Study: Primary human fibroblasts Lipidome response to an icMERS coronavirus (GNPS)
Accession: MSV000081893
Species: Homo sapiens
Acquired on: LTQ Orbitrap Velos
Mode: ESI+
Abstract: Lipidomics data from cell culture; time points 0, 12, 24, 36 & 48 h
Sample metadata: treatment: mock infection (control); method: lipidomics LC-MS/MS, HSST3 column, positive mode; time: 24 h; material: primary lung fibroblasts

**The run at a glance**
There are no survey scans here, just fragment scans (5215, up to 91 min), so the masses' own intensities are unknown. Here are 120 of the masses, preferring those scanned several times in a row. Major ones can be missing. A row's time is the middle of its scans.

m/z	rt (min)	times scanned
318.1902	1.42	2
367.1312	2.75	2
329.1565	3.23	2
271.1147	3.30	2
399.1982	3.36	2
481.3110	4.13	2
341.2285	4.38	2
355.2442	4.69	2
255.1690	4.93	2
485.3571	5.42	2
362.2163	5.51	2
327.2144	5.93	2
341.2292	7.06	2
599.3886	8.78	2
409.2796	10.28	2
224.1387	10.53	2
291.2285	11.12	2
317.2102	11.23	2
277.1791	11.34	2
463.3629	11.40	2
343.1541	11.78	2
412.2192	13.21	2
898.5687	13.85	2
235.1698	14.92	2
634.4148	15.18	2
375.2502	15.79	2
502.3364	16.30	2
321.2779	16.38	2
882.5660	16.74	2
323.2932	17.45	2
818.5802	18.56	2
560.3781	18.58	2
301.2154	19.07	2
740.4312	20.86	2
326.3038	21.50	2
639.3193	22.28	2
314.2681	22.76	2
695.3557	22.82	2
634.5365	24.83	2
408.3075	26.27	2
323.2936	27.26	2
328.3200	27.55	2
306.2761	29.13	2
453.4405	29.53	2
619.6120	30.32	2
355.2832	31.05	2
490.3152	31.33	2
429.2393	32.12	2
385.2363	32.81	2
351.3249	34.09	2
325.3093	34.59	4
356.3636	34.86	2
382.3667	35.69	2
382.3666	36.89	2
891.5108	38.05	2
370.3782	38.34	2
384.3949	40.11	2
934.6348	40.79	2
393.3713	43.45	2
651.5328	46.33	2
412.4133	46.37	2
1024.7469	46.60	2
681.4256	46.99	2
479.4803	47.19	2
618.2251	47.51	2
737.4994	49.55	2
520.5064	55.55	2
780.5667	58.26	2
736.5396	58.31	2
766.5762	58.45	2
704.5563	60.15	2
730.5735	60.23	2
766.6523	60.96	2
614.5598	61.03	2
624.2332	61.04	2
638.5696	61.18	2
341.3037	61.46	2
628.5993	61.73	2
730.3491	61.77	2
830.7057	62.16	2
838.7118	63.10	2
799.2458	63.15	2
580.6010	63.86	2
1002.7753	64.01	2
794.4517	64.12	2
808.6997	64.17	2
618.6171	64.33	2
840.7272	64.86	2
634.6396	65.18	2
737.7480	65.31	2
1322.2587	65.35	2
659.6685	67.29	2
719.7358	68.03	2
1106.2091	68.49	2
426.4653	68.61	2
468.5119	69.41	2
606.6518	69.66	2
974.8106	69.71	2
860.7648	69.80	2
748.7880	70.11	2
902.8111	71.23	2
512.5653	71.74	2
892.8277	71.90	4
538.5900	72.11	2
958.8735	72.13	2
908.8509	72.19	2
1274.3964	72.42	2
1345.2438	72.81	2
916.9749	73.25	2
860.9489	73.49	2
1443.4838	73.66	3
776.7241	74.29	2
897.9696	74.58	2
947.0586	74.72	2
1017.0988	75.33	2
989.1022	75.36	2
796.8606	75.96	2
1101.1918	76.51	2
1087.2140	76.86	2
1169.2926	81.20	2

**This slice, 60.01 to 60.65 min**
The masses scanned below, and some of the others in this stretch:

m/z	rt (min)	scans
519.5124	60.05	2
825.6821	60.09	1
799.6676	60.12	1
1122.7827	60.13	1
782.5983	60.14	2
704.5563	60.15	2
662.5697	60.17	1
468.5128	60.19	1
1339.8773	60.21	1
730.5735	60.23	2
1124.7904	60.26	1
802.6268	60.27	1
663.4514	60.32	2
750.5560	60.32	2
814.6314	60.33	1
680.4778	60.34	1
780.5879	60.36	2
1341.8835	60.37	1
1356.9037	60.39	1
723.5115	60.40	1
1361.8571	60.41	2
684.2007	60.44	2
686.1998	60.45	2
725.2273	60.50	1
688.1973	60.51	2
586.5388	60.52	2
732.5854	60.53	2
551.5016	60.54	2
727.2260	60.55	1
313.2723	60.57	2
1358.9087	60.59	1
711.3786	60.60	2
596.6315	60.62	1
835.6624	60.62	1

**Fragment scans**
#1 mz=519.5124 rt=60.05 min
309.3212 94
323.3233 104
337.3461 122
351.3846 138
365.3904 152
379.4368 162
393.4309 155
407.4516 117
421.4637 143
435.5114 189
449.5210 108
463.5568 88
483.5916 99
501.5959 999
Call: Tentative composition C35H67O2+. This scan alone may not settle the call. Much of the strong signal is not assigned to this ion.

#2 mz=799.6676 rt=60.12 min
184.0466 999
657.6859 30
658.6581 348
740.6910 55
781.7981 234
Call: Tentative composition C46H92N2O6P+. This scan alone may not settle the call.

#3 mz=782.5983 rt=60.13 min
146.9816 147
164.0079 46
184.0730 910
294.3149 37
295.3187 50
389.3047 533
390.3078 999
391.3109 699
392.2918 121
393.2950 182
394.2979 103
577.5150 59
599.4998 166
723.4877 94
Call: Tentative composition C45H85NO7P+. This scan alone may not settle the call. Estimated probability 0.67.
Peak formulas, by exact mass: 599.4998 C39H67O4+ | 577.5150 C37H69O4+ | 389.3047 C25H41O3+ | 184.0730 C5H15NO4P+

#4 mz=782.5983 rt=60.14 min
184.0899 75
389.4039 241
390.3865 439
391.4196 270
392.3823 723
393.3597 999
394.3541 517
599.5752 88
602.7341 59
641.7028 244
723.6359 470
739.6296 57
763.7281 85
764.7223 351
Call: Tentative composition C45H85NO7P+. This scan alone may not settle the call.

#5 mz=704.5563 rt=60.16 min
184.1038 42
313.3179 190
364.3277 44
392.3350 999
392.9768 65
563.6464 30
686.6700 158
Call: Tentative composition C39H79NO7P+.

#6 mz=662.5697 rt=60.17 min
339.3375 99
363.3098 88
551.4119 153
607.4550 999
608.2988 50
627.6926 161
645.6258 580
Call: Composition C41H76NO5+; not identified further. This scan alone may not settle the call. Much of the strong signal is not assigned to this ion.

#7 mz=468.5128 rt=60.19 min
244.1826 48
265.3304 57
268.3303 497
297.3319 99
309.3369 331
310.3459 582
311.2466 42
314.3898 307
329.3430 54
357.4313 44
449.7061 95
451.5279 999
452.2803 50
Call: Tentative composition C31H66NO+. This scan alone may not settle the call.

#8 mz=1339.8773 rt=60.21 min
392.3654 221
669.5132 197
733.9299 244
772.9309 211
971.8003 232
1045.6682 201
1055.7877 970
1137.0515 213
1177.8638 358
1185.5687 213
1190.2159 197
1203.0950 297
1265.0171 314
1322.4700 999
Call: Tentative composition C68H127N2O23+. Another ion of the same compound would help confirm this.

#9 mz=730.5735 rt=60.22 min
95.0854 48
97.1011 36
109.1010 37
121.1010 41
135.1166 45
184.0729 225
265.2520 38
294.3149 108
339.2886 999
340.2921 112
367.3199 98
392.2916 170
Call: Composition C41H81NO7P+; not identified further. Estimated probability 0.99. Class: Glycerophospholipids.
Peak formulas, by exact mass: 392.2916 C20H43NO4P+ | 367.3199 C23H43O3+ | 339.2886 C21H39O3+ | 294.3149 C20H40N+ | 184.0729 C5H15NO4P+ | 135.1166 C10H15+ | 121.1010 C9H13+ | 95.0854 C7H11+

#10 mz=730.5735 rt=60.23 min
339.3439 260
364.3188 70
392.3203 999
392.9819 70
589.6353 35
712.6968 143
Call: Composition C41H81NO7P+; not identified further. Estimated probability 0.97. Class: Glycerophospholipids. This scan alone may not settle the call.
Peak formulas, by exact mass: 364.3188 C23H42NO2+

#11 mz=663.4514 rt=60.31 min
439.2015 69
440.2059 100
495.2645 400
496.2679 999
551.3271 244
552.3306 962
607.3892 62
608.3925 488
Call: Composition C42H64O4P+; not identified further. Much of the strong signal is not assigned to this ion.

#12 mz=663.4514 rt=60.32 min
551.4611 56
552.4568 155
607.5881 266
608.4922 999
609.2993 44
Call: Composition C42H64O4P+; not identified further. This scan alone may not settle the call. Much of the strong signal is not assigned to this ion.

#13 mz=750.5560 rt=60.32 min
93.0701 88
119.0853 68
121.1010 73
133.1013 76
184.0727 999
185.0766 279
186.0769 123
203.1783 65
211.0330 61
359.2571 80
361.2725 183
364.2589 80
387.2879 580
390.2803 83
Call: By mass alone: 133.1013 C10H13+, 121.1010 C9H13+, 119.0853 C9H11+, 93.0701 C7H9+.

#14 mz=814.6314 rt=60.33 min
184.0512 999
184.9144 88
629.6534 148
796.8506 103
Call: Tentatively the lipid PC 38:2 (C46H88NO8P, [M+H]+). This scan alone may not settle the call. Estimated probability 0.64.

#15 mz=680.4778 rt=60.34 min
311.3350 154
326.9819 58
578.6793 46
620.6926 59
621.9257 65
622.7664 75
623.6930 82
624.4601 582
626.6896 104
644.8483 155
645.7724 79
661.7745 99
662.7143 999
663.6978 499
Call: Composition C42H67NO4P+; not identified further. Another ion of the same compound would help confirm this.

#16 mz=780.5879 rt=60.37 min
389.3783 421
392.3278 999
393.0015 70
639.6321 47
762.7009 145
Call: Tentative composition C45H83NO7P+. Estimated probability 0.72. Class: Glycerophospholipids.
Peak formulas, by exact mass: 392.3278 C21H47NO3P+ | 389.3783 C27H49O+

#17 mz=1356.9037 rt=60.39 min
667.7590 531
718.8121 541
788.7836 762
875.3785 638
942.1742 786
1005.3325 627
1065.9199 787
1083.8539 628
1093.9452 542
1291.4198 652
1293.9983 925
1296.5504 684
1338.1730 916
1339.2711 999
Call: Tentative composition C68H130N3O23+. Another ion of the same compound would help confirm this. Much of the strong signal is not assigned to this ion.

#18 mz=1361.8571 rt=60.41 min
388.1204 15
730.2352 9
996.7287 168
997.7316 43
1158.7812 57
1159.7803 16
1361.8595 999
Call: Likely formula C68H126N2O23 ([M+Na]+, ion C68H126N2NaO23+). Estimated probability 0.85.
Peak formulas, by exact mass: 1361.8595 C68H126N2NaO23+ precursor | 1158.7812 C60H113NNaO18+ | 388.1204 C14H23NNaO10+
Possible structures for C68H126N2O23 [M+Na]+ (probability): Gb4Cer d18:1/24:0, CCCCCCCCCCCCCC=CC(O)C(COC1OC(CO)C(OC2OC(CO)C(OC3OC(CO)C(O)C(OC4OC(CO)C(O)C(O)C4NC(C)=O)C3O)C(O)C2O)C(O)C1O)NC(=O)CCCCCCCCCCCCCCCCCCCCCCC: 0.12 | none of these: 0.88

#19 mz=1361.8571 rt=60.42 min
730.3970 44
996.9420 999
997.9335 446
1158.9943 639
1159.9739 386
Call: Tentative composition C68H126N2NaO23+. This scan alone may not settle the call.

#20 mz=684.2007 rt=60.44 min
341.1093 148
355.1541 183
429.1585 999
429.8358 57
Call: Reads as siloxane background ion. This scan alone may not settle the call. Estimated probability 0.93.

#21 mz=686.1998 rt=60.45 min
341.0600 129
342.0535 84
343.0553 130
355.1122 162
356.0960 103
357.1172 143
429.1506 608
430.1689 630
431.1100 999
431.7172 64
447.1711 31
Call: Reads as siloxane background ion. This scan alone may not settle the call. Estimated probability 0.93.

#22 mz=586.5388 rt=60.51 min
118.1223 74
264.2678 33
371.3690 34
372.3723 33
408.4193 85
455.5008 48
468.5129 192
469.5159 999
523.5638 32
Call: Tentative composition C35H72NO5+. This scan alone may not settle the call.

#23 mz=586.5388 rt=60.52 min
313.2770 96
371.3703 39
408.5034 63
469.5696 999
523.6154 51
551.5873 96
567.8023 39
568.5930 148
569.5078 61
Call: Tentative composition C35H72NO5+. Much of the strong signal is not assigned to this ion.

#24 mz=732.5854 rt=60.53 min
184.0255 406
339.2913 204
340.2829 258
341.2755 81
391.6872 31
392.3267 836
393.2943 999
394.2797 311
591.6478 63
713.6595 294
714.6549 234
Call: Tentative composition C41H83NO7P+. This scan alone may not settle the call.

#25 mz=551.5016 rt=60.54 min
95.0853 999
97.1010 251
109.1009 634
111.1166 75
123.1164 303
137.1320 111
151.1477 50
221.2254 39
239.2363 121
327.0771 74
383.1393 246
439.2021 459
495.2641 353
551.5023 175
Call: Composition C35H67O4+; not identified further. Estimated probability 1.00. Class: Glycerolipids.
Peak formulas, by exact mass: 551.5023 C35H67O4+ precursor | 239.2363 C16H31O+ | 151.1477 C11H19+ | 137.1320 C10H17+ | 123.1164 C9H15+ | 111.1166 C8H15+ | 109.1009 C8H13+ | 97.1010 C7H13+ | 95.0853 C7H11+

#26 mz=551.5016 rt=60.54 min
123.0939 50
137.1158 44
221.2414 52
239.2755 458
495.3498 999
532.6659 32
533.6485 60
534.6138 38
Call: Composition C35H67O4+; not identified further. This scan alone may not settle the call.

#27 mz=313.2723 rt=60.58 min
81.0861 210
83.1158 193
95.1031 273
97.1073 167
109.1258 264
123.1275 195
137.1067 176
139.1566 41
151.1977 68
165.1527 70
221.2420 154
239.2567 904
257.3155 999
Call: Composition C19H37O3+; not identified further. This scan alone may not settle the call. Much of the strong signal is not assigned to this ion.

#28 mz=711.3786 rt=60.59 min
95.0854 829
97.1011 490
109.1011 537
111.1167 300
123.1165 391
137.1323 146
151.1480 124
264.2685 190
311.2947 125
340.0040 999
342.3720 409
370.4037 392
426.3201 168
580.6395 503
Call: By mass alone: 151.1480 C11H19+, 137.1323 C10H17+, 123.1165 C9H15+, 111.1167 C8H15+, 109.1011 C8H13+, 97.1011 C7H13+, 95.0854 C7H11+.

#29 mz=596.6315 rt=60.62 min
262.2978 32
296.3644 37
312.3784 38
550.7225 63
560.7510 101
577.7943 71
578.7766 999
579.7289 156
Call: Composition C39H82NO2+; not identified further. This scan alone may not settle the call.

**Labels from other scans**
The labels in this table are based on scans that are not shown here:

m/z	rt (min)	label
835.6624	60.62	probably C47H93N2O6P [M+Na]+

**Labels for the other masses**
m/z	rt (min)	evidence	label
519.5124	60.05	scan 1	tentatively C35H67O2+ (the spectrum may be mixed)
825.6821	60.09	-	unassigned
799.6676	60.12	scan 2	tentatively C46H92N2O6P+
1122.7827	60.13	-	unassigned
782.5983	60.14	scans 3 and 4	tentatively C45H85NO7P+
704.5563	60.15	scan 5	tentatively C39H79NO7P+
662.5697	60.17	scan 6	probably C41H76NO5+ (the spectrum may be mixed)
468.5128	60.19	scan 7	tentatively C31H66NO+
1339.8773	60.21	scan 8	tentatively C68H127N2O23+
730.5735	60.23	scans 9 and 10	C41H81NO7P+
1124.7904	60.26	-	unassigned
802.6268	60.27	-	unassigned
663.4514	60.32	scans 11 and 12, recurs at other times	probably C42H64O4P+ (the spectrum may be mixed) (perhaps background, or a peak's tail)
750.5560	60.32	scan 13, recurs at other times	unassigned (perhaps background, or a peak's tail)
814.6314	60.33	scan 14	tentatively PC 38:2, C46H88NO8P [M+H]+
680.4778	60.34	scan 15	probably C42H67NO4P+
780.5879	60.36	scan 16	tentatively C45H83NO7P+
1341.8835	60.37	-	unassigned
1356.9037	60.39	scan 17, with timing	probably [M+NH4]+ of the molecule that gives 1361.8571 (C68H126N2O23)
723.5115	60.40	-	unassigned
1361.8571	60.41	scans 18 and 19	probably C68H126N2O23 [M+Na]+
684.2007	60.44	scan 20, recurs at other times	probably a siloxane background ion (perhaps background, or a peak's tail)
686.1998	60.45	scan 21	probably a siloxane background ion
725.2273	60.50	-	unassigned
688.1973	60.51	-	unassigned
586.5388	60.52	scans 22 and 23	tentatively C35H72NO5+
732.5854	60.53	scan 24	tentatively C41H83NO7P+
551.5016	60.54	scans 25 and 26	C35H67O4+
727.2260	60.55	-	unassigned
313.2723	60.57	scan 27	probably C19H37O3+ (the spectrum may be mixed)
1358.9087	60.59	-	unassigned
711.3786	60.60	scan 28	unassigned
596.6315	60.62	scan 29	probably C39H82NO2+

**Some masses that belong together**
- At 60.41 min, 2 masses probably come from one molecule, C68H126N2O23: 1361.8571 [M+Na]+ and 1356.9037 [M+NH4]+.